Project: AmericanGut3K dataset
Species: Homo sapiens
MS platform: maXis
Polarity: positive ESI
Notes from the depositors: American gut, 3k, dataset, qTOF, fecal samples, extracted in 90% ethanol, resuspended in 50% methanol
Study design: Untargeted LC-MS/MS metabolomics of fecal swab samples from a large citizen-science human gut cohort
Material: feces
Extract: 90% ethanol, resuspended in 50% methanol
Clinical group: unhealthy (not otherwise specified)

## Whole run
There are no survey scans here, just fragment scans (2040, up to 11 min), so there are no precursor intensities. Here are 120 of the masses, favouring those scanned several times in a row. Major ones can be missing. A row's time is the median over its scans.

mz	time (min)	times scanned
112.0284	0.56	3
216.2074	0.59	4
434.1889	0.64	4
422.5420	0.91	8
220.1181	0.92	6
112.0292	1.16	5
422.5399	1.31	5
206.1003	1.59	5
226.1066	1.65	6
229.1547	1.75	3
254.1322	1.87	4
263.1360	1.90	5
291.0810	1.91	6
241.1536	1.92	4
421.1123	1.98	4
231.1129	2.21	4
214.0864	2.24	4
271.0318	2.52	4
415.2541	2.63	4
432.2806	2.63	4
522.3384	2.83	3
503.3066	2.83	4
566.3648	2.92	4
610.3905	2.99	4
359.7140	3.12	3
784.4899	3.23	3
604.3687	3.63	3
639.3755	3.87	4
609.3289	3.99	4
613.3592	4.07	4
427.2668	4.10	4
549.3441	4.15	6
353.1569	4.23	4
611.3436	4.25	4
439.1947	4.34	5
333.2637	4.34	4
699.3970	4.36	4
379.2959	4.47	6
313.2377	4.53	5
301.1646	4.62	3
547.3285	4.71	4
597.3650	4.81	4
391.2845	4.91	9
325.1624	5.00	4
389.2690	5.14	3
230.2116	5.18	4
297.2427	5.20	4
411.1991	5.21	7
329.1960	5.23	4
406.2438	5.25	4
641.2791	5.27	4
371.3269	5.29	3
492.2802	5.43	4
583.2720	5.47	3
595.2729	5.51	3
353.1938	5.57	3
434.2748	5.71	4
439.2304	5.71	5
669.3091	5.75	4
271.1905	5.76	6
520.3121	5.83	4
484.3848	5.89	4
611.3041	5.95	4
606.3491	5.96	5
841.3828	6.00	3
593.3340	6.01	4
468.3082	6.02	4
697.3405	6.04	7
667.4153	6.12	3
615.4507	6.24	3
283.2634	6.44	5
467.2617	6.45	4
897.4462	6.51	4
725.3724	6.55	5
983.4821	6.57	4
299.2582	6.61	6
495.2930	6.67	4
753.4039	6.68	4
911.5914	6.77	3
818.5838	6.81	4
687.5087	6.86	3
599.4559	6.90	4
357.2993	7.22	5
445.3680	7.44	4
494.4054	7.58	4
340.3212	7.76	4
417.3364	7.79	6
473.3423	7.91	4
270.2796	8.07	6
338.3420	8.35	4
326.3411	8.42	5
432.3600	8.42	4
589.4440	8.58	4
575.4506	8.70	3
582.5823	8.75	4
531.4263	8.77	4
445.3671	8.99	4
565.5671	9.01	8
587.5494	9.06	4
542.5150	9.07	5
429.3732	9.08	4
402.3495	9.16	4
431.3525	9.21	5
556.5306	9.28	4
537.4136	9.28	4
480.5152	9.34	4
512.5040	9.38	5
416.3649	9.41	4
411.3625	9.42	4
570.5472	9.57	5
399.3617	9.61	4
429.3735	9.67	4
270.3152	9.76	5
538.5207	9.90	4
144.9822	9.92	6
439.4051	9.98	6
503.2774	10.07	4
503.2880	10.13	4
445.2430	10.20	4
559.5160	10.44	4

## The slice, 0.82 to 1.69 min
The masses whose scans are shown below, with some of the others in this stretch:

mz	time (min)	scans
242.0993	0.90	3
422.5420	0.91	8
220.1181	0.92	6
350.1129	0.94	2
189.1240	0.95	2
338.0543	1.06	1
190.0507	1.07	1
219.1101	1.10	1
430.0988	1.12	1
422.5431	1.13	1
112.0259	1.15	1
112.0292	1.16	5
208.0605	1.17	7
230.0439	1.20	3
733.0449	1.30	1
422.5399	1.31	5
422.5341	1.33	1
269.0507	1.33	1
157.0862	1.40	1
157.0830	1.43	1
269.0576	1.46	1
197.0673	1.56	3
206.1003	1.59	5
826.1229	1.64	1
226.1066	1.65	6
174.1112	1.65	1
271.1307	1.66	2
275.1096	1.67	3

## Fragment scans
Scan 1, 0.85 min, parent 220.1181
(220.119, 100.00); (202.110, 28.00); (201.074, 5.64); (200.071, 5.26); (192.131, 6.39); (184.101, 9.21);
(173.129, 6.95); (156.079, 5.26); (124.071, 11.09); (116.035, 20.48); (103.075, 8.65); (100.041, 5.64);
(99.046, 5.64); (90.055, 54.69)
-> Likely pantothenic acid, CC(C)(CO)C(O)C(=O)NCCC(=O)O (C9H17NO5, [M+H]+). A better scan would help confirm this.
Assigned peaks:
  90.055 = C3H8NO2+
  103.075 = C5H11O2+
  116.035 = C4H6NO3+
  220.119 = C9H18NO5+ (precursor)
Structure candidates for C9H17NO5 [M+H]+, most likely first:
  pantothenic acid, CC(C)(CO)C(O)C(=O)NCCC(=O)O: 87%
  other: 13%

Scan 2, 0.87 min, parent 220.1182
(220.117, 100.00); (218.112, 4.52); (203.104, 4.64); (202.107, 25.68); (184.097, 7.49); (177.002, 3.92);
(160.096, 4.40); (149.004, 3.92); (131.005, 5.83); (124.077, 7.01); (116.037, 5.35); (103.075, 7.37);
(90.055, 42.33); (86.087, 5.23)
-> [M+H]+ of C9H17NO5; best candidate, uncertain: pantothenic acid, CC(C)(CO)C(O)C(=O)NCCC(=O)O. A better scan would help confirm this.
Assigned peaks:
  90.055 = C3H8NO2+
  103.075 = C5H11O2+
  160.096 = C7H14NO3+ (loss of C2H4O2)
  184.097 = C9H14NO3+ (loss of 2 H2O)
  202.107 = C9H16NO4+ (loss of H2O)
Structure candidates for C9H17NO5 [M+H]+, most likely first:
  pantothenic acid, CC(C)(CO)C(O)C(=O)NCCC(=O)O: 54%
  other: 46%

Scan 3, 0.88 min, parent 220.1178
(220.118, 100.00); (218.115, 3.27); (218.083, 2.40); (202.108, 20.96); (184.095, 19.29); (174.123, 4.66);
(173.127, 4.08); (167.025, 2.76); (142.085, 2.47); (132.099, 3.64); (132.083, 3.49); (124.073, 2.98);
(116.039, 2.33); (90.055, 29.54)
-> [M+H]+ of C9H17NO5; best candidate, uncertain: pantothenic acid, CC(C)(CO)C(O)C(=O)NCCC(=O)O.
Assigned peaks:
  90.055 = C3H8NO2+
  202.108 = C9H16NO4+ (loss of H2O)
Structure candidates for C9H17NO5 [M+H]+, most likely first:
  pantothenic acid, CC(C)(CO)C(O)C(=O)NCCC(=O)O: 58%
  other: 42%

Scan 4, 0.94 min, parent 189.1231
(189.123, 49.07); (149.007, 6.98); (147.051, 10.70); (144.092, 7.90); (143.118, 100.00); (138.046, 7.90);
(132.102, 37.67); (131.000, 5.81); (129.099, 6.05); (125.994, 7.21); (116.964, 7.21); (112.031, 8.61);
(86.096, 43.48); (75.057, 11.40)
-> C8H17N2O3+; most likely C8H16N2O3 as [M+H]+. No structure assigned. A better scan would help confirm this.
Assigned peaks:
  86.096 = C5H12N+
  132.102 = C6H14NO2+ (loss of C2H3NO)
  143.118 = C7H15N2O+ (loss of CH2O2)
  189.123 = C8H17N2O3+ (precursor)

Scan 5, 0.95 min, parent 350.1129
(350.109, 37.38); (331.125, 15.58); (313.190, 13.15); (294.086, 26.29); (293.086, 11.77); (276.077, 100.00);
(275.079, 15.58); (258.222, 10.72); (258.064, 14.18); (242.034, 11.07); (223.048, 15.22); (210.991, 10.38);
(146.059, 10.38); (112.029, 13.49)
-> Not annotated.

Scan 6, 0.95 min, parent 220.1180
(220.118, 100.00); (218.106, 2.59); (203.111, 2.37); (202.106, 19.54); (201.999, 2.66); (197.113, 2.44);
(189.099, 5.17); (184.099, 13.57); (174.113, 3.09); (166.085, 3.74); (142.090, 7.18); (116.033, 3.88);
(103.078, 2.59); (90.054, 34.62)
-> Likely pantothenic acid, CC(C)(CO)C(O)C(=O)NCCC(=O)O (C9H17NO5, [M+H]+). Likely class: Organooxygen compounds. A better scan would help confirm this.
Assigned peaks:
  90.054 = C3H8NO2+
  116.033 = C4H6NO3+
  166.085 = C9H12NO2+ (loss of 3 H2O)
  174.113 = C8H16NO3+ (loss of CH2O2)
  220.118 = C9H18NO5+ (precursor)
Structure candidates for C9H17NO5 [M+H]+, most likely first:
  pantothenic acid, CC(C)(CO)C(O)C(=O)NCCC(=O)O: 86%
  other: 14%

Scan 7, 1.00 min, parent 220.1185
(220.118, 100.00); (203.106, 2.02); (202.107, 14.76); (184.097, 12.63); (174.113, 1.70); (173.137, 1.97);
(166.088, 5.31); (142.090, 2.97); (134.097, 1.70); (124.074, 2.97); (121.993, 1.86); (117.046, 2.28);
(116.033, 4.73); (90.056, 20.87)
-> Likely pantothenic acid, CC(C)(CO)C(O)C(=O)NCCC(=O)O (C9H17NO5, [M+H]+). A better scan would help confirm this.
Assigned peaks:
  90.056 = C3H8NO2+
  174.113 = C8H16NO3+ (loss of CH2O2)
  184.097 = C9H14NO3+ (loss of 2 H2O)
  202.107 = C9H16NO4+ (loss of H2O)
  220.118 = C9H18NO5+ (precursor)
Structure candidates for C9H17NO5 [M+H]+, most likely first:
  pantothenic acid, CC(C)(CO)C(O)C(=O)NCCC(=O)O: 87%
  other: 13%

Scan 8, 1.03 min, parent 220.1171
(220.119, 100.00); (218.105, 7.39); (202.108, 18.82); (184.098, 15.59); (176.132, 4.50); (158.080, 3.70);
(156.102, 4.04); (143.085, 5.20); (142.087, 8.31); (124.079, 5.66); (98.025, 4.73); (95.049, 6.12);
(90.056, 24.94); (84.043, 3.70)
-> Likely pantothenic acid, CC(C)(CO)C(O)C(=O)NCCC(=O)O (C9H17NO5, [M+H]+). A better scan would help confirm this.
Assigned peaks:
  90.056 = C3H8NO2+
  95.049 = C6H7O+
  142.087 = C7H12NO2+ (loss of C2H6O3)
  156.102 = C8H14NO2+ (loss of CH2O2 + H2O)
  158.080 = C7H12NO3+ (loss of C2H6O2)
  202.108 = C9H16NO4+ (loss of H2O)
  220.119 = C9H18NO5+ (precursor)
Structure candidates for C9H17NO5 [M+H]+, most likely first:
  pantothenic acid, CC(C)(CO)C(O)C(=O)NCCC(=O)O: 73%
  other: 27%

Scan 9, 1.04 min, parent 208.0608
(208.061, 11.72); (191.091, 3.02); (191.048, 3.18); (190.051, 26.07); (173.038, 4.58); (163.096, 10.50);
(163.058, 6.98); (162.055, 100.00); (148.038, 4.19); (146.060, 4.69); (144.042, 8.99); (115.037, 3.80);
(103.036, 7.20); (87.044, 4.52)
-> C10H10NO4+; most likely C10H9NO4 as [M+H]+. No structure assigned. A better scan would help confirm this.
Assigned peaks:
  87.044 = C4H7O2+
  146.060 = C9H8NO+ (loss of CH2O3)
  162.055 = C9H8NO2+ (loss of CH2O2)
  208.061 = C10H10NO4+ (precursor)
Structure candidates for C10H9NO4 [M+H]+, most likely first:
  2-(6-hydroxy-2-oxo-1,3-dihydroindol-3-yl)acetic acid, O=C(O)CC1C(=O)Nc2cc(O)ccc21: 11%
  2-(7-hydroxy-2-oxo-1,3-dihydroindol-3-yl)acetic acid, O=C(O)CC1C(=O)Nc2c(O)cccc21: 5%
  2-(5-hydroxy-2-oxo-1,3-dihydroindol-3-yl)acetic acid, O=C(O)CC1C(=O)Nc2ccc(O)cc21 (in silico): 5%
  other: 79%

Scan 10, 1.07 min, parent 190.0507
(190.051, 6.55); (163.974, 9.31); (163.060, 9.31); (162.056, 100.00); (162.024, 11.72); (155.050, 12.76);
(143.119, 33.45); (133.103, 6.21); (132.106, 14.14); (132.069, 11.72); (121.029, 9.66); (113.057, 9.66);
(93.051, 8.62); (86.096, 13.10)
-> C10H8NO3+; most likely C10H7NO3 as [M+H]+. No structure assigned.
Assigned peaks:
  121.029 = C7H5O2+ (loss of C3H3NO)
  162.056 = C9H8NO2+ (loss of CO)
  190.051 = C10H8NO3+ (precursor)

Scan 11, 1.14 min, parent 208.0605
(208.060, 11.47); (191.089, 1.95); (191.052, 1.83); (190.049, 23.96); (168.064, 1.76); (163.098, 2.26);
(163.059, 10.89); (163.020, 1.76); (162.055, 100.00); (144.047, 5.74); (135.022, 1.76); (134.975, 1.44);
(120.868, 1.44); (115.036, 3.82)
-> C10H10NO4+; most likely C10H9NO4 as [M+H]+. No structure assigned. A better scan would help confirm this.
Assigned peaks:
  162.055 = C9H8NO2+ (loss of CH2O2)
  190.049 = C10H8NO3+ (loss of H2O)
  208.060 = C10H10NO4+ (precursor)
Structure candidates for C10H9NO4 [M+H]+, most likely first:
  2-(6-hydroxy-2-oxo-1,3-dihydroindol-3-yl)acetic acid, O=C(O)CC1C(=O)Nc2cc(O)ccc21: 11%
  2-(7-hydroxy-2-oxo-1,3-dihydroindol-3-yl)acetic acid, O=C(O)CC1C(=O)Nc2c(O)cccc21: 5%
  2-(5-hydroxy-2-oxo-1,3-dihydroindol-3-yl)acetic acid, O=C(O)CC1C(=O)Nc2ccc(O)cc21 (in silico): 5%
  other: 79%

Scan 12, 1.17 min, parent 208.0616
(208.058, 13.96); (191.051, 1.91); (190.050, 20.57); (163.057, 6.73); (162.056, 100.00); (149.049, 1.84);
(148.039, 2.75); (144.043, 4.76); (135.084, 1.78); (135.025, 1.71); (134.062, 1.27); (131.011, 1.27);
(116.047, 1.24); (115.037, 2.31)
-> Precursor loses H2O to 190.050, CH2O2 to 162.056.

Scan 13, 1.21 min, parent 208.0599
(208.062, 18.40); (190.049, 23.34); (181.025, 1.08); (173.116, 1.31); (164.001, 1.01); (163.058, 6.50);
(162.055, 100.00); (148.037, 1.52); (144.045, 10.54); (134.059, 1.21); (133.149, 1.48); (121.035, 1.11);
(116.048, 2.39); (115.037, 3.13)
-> C10H10NO4+; most likely C10H9NO4 as [M+H]+. No structure assigned. A better scan would help confirm this.
Assigned peaks:
  144.045 = C9H6NO+ (loss of CH2O2 + H2O)
  162.055 = C9H8NO2+ (loss of CH2O2)
  190.049 = C10H8NO3+ (loss of H2O)
  208.062 = C10H10NO4+ (precursor)

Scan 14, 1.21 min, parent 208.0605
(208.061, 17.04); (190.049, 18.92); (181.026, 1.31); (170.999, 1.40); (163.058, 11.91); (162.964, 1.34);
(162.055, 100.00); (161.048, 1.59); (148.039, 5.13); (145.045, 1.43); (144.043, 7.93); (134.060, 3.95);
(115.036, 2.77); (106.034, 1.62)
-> C10H10NO4+; most likely C10H9NO4 as [M+H]+. No structure assigned. A better scan would help confirm this.
Assigned peaks:
  148.039 = C8H6NO2+ (loss of C2H4O2)
  162.055 = C9H8NO2+ (loss of CH2O2)
  190.049 = C10H8NO3+ (loss of H2O)
  208.061 = C10H10NO4+ (precursor)

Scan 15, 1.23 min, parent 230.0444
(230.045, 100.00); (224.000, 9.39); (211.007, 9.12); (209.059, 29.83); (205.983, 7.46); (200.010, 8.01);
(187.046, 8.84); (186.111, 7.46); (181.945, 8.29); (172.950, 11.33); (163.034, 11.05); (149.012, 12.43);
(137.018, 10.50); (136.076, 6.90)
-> Unknown.

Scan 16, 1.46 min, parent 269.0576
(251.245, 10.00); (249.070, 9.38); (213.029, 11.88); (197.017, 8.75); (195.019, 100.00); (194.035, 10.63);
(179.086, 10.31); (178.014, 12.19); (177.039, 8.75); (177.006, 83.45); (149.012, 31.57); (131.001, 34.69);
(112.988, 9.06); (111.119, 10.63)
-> Reads as metal adduct ion. A better scan would help confirm this.

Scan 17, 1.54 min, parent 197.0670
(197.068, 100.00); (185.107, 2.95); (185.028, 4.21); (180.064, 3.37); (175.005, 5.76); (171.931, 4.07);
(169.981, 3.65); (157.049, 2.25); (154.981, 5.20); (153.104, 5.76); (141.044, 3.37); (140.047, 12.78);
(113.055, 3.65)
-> Tentative composition C7H9N4O3+.

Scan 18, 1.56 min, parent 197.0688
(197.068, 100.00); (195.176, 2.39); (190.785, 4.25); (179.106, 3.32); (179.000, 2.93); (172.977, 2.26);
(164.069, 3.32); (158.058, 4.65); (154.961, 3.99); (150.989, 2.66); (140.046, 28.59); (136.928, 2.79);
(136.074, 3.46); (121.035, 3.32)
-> Tentative composition C10H10N2NaO+. This ion alone may not settle the call.

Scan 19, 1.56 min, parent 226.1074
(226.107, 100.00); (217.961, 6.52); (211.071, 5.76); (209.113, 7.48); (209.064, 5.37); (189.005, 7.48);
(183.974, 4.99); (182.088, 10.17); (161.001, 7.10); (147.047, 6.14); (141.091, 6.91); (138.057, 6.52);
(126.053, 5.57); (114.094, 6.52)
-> Tentative composition C11H16NO4+. A better scan would help confirm this.

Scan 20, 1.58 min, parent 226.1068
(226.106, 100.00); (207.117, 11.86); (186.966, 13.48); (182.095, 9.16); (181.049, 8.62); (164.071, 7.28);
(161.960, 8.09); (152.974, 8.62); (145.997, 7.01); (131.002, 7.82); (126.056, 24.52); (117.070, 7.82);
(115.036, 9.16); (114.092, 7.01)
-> Precursor loses C2H7N to 181.049. Small ions: 117.070 C9H9+, 114.092 C6H12NO+.

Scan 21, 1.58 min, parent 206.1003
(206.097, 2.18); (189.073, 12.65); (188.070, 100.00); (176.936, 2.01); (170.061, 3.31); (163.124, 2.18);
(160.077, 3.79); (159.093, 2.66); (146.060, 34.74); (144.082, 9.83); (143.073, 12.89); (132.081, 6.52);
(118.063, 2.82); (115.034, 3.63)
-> Likely Tryptophan, NC(Cc1c[nH]c2ccccc12)C(=O)O (C11H12N2O2, [M+H]+). Likely class: Indoles and derivatives. What was isolated is the M+1 isotope of that ion.

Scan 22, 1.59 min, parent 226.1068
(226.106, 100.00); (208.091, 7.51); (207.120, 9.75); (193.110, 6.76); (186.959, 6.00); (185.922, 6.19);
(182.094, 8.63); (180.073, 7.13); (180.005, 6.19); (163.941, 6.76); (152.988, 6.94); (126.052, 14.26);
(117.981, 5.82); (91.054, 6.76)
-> Unassigned.

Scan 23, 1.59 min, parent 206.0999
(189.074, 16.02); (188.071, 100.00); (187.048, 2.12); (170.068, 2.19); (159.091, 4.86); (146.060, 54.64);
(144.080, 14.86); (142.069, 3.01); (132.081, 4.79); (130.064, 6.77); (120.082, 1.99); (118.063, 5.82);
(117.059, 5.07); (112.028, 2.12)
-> Tentative composition C11H13N2O2+. What was isolated is the M+1 isotope of that ion.

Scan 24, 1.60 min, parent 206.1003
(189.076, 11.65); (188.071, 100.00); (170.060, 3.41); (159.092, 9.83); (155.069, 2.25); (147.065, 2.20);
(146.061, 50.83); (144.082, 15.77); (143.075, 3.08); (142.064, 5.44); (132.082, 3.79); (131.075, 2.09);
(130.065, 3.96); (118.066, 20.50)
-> Likely Tryptophan, NC(Cc1c[nH]c2ccccc12)C(=O)O (C11H12N2O2, [M+H]+). What was isolated is the M+1 isotope of that ion.

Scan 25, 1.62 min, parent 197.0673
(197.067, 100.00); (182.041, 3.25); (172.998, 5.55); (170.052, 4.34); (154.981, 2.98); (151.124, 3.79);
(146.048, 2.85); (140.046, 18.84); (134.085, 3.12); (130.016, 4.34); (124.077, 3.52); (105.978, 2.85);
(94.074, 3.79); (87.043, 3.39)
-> Composition C7H9N4O3+; not identified further. A better scan would help confirm this.

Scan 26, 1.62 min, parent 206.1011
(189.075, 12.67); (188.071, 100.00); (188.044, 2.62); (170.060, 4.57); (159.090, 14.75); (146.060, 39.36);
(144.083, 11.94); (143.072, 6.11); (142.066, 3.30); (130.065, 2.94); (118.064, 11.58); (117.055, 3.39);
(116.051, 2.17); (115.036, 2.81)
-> Likely Tryptophan, NC(Cc1c[nH]c2ccccc12)C(=O)O (C11H12N2O2, [M+H]+). What was isolated is the M+1 isotope of that ion.

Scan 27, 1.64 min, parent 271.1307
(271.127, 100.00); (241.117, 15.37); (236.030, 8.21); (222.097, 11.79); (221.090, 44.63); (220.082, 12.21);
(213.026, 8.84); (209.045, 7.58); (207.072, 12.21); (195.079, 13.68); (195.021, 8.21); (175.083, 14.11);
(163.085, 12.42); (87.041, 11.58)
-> No annotation.

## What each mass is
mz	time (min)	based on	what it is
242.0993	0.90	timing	probably [M+Na]+ of the molecule that gives 220.1181 (likely pantothenic acid)
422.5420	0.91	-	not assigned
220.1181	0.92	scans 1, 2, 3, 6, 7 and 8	likely pantothenic acid, C9H17NO5 [M+H]+
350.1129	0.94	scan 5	not assigned
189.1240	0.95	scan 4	probably C8H16N2O3 [M+H]+
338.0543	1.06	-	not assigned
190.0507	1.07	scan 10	probably C10H7NO3 [M+H]+
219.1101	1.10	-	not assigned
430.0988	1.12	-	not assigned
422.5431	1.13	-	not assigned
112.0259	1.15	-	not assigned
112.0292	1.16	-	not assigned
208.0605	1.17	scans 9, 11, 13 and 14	probably C10H9NO4 [M+H]+
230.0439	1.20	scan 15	not assigned
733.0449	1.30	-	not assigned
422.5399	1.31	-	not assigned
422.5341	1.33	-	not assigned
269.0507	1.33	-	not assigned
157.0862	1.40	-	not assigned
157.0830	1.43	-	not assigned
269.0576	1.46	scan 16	probably a metal adduct ion
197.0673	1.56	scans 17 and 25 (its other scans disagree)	tentatively C7H9N4O3+
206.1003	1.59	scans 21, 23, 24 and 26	perhaps an isotope peak of C11H13N2O2+
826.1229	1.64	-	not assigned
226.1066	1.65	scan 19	tentatively C11H16NO4+
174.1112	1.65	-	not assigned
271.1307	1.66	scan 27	not assigned
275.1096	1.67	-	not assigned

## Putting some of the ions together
- At 0.92 min, 2 masses probably come from one molecule, likely pantothenic acid (C9H17NO5): 220.1181 [M+H]+ and 242.0993 [M+Na]+.